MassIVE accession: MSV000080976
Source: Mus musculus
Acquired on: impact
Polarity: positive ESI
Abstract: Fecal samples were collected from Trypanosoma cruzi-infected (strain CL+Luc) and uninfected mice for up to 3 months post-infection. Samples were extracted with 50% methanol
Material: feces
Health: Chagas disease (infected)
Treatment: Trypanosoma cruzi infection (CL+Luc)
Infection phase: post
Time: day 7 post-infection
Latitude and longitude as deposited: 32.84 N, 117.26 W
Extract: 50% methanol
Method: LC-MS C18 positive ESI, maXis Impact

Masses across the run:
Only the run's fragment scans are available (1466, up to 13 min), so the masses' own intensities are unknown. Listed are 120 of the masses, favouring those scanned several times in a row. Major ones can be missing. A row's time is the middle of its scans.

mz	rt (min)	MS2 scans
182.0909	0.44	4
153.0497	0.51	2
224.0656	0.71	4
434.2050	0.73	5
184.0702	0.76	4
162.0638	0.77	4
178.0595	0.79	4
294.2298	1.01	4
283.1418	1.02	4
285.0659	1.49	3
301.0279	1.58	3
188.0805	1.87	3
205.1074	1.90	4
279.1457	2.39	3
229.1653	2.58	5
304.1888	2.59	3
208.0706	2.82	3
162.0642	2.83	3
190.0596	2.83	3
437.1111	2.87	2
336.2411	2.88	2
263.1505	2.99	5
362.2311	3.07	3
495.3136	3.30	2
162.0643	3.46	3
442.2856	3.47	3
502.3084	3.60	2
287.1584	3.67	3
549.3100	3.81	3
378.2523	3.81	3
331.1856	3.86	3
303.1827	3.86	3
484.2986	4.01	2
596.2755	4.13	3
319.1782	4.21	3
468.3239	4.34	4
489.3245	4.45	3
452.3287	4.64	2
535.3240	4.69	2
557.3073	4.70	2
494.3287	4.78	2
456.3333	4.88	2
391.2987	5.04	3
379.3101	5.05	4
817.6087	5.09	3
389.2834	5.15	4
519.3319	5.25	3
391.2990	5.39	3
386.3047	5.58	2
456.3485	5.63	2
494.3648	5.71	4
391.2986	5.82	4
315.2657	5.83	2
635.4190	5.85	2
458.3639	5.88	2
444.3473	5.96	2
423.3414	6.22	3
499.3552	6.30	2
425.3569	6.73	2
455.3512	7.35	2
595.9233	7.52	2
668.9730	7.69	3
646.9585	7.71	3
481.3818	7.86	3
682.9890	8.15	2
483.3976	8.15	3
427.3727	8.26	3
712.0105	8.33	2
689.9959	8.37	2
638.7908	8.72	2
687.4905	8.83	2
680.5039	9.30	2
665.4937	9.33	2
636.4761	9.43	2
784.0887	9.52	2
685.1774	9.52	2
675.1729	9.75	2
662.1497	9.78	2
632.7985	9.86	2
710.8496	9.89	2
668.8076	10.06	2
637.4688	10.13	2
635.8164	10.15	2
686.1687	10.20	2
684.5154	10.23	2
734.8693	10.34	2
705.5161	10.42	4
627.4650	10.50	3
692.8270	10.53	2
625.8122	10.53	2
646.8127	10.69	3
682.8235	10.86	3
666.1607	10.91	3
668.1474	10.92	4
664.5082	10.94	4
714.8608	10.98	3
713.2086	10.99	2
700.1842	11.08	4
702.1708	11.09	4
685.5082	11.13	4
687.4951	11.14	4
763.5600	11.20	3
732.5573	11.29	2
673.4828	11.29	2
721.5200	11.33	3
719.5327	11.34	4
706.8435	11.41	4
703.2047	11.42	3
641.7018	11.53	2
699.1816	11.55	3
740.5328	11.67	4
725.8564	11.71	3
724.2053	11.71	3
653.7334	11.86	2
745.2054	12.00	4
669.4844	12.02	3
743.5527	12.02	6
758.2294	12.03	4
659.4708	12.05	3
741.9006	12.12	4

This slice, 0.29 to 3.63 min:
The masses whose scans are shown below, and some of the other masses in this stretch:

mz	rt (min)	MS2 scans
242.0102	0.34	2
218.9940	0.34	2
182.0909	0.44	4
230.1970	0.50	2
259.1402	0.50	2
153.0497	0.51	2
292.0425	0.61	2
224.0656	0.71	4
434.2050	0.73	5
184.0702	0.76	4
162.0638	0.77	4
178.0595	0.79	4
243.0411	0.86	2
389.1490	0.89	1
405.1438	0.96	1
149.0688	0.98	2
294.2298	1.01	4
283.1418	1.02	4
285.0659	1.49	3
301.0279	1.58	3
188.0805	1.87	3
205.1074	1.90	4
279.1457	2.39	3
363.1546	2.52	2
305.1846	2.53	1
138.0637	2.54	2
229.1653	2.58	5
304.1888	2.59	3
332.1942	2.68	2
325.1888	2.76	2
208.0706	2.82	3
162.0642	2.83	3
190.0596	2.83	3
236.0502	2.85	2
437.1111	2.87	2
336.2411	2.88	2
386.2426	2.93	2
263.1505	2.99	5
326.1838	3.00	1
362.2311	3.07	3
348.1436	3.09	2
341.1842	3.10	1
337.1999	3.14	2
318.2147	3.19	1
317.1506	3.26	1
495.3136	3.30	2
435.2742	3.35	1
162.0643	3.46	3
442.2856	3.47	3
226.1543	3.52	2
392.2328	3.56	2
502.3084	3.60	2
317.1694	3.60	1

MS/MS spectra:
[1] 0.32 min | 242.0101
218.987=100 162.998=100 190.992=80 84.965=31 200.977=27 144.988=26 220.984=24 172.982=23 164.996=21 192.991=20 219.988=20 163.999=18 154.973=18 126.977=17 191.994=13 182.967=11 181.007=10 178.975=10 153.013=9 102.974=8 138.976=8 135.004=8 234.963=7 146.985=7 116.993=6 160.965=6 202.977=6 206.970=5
Likely inorganic or metal-containing ion. Estimated probability 0.80.

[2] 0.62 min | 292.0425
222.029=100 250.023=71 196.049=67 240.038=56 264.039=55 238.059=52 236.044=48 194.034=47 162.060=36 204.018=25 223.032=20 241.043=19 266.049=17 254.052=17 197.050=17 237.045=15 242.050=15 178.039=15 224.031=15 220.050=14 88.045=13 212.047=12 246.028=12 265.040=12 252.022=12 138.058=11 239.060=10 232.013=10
Likely metal adduct ion. Estimated probability 0.63.

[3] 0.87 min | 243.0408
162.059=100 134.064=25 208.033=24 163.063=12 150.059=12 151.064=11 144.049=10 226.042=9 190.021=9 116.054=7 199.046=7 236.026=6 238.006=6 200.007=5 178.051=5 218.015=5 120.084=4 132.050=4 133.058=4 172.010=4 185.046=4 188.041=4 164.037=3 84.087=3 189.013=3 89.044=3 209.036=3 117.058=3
Ion formula probably C10H9ClN4Na+. This ion alone may not settle the call. Some main peaks are unassigned, so the spectrum may be mixed.

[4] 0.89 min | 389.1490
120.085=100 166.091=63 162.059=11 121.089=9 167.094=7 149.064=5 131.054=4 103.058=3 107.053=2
Candidate ion formulas, none certain: C19H25N4OS2+ 0.14. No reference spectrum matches.

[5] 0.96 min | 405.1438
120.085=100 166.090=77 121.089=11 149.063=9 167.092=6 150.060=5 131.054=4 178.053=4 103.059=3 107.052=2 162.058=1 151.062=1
Candidate ion formulas, none certain: C19H25N4O2S2+ 0.11. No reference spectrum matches.

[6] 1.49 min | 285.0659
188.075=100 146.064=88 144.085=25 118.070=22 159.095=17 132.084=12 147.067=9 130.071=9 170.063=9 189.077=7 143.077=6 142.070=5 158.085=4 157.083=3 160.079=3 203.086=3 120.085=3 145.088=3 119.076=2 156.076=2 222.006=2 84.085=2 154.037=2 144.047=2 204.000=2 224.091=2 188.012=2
Ion formula probably C11H14N2O5P+. Some main peaks are unassigned, so the spectrum may be mixed.

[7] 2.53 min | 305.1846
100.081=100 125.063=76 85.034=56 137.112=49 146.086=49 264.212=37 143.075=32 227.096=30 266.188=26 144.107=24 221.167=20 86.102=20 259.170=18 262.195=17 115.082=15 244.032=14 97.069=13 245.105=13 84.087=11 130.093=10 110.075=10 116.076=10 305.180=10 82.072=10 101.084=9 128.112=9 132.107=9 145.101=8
Formula: undetermined. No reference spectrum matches.

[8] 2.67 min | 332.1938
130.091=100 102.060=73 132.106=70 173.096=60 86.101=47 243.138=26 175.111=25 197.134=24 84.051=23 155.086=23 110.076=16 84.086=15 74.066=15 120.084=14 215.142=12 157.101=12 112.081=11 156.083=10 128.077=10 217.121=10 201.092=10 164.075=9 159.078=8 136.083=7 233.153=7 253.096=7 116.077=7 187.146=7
Formula: undetermined. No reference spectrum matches.

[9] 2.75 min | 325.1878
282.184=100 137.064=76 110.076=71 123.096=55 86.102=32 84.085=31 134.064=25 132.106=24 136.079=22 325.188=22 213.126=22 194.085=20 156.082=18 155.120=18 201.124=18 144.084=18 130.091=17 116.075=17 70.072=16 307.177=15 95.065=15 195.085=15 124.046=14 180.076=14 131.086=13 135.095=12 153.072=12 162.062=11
Ion formula probably C15H25N4O4+. This ion alone may not settle the call. Some main peaks are unassigned, so the spectrum may be mixed.

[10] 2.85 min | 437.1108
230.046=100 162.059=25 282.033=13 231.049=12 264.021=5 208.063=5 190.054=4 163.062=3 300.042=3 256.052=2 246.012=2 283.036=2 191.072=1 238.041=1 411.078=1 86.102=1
Formula: undetermined. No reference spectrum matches.

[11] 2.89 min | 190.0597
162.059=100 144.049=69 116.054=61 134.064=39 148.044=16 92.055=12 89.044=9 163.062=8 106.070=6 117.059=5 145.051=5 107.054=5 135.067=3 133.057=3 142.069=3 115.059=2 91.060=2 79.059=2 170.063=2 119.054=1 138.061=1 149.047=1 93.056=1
Probably not a sample metabolite as such: aluminium adduct ion, AlC10H11O2+. Estimated probability 0.58.

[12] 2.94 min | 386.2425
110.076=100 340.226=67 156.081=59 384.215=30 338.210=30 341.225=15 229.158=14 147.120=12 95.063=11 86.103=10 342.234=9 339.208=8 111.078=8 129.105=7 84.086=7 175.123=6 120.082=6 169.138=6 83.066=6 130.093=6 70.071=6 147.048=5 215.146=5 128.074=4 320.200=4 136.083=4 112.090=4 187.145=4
Ion formula probably C17H32N5O5+. This ion alone may not settle the call.

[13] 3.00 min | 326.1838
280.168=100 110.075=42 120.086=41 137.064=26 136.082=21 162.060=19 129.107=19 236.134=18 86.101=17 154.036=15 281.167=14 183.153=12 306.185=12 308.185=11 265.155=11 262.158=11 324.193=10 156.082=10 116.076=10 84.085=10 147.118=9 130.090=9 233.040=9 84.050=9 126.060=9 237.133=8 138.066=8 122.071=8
By mass alone: 156.082 C11H10N+, 147.118 C11H15+. Formula: undetermined. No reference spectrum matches.

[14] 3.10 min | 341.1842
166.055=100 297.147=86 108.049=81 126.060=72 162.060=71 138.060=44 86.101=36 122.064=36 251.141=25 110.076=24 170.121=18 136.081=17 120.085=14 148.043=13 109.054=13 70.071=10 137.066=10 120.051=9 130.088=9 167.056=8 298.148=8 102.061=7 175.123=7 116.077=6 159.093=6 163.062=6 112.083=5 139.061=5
Ion formula probably C18H26N2NaO3+. This ion alone may not settle the call. Some main peaks are unassigned, so the spectrum may be mixed.

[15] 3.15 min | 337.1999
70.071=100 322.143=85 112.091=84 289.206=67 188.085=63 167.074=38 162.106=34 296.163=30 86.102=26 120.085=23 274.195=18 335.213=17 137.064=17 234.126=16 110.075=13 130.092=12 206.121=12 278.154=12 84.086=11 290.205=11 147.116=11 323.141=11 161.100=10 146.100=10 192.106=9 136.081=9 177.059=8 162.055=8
Probably not a sample metabolite as such: calcium adduct ion, CaC14H35NO3S+. Estimated probability 0.59.

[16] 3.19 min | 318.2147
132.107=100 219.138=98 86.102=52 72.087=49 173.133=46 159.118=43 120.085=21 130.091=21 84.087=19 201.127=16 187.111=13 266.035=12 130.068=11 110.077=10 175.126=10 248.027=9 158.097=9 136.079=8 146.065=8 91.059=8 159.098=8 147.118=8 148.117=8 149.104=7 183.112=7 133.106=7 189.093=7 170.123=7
By mass alone: 147.118 C11H15+. Formula: undetermined. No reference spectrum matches.

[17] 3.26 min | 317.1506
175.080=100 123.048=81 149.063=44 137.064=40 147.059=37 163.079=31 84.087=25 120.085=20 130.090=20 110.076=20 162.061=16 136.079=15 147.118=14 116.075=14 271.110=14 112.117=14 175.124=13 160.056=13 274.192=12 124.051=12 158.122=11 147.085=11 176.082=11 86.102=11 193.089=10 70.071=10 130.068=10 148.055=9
Ion formula probably C15H22N2NaO4+. This ion alone may not settle the call. Some main peaks are unassigned, so the spectrum may be mixed.

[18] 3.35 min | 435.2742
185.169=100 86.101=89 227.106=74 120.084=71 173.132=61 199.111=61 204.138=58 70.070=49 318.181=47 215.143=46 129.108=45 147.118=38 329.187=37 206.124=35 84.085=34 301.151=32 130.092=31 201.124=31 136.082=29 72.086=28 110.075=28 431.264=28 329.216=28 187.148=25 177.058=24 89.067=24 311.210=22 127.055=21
By mass alone: 147.118 C11H15+, 127.055 C10H7+. Formula: undetermined. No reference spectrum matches.

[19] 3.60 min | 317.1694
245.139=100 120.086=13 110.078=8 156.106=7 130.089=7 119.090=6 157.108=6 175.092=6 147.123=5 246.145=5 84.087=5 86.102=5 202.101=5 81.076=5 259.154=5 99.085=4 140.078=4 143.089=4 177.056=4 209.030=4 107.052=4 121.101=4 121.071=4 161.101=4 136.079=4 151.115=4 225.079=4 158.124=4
Candidate ion formulas, none certain: C18H25N2OS+ 0.16. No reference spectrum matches.

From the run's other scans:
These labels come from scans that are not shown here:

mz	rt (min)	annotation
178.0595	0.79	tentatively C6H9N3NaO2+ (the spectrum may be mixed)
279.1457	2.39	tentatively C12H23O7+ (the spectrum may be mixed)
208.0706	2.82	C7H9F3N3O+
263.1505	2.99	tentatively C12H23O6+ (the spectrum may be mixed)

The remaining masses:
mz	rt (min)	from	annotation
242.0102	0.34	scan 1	probably an inorganic or metal-containing ion
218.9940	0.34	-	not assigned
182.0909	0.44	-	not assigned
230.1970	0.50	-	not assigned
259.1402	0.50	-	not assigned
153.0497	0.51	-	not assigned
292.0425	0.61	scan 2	probably a metal adduct ion
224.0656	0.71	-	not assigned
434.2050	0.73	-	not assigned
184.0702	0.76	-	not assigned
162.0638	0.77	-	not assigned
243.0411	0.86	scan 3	tentatively C10H9ClN4Na+ (the spectrum may be mixed)
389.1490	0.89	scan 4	not assigned
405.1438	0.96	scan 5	not assigned
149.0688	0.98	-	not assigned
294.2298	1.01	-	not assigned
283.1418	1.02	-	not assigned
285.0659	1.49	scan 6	tentatively C11H14N2O5P+ (the spectrum may be mixed)
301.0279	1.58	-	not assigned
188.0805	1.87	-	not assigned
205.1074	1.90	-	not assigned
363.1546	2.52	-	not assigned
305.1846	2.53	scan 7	not assigned
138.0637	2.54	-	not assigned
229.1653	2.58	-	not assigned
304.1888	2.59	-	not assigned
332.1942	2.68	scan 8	not assigned
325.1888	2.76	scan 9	tentatively C15H25N4O4+ (the spectrum may be mixed)
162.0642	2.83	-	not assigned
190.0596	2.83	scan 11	probably an aluminium adduct ion
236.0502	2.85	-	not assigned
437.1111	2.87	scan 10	not assigned
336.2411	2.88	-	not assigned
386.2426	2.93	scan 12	tentatively C17H32N5O5+
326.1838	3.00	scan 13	not assigned
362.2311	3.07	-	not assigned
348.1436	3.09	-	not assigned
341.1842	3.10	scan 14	tentatively C18H26N2NaO3+ (the spectrum may be mixed)
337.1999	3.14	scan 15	probably a calcium adduct ion
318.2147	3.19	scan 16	not assigned
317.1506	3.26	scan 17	tentatively C15H22N2NaO4+ (the spectrum may be mixed)
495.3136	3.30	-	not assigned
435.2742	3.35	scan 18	not assigned
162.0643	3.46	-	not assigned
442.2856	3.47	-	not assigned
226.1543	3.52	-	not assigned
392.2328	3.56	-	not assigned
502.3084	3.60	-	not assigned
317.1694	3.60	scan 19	not assigned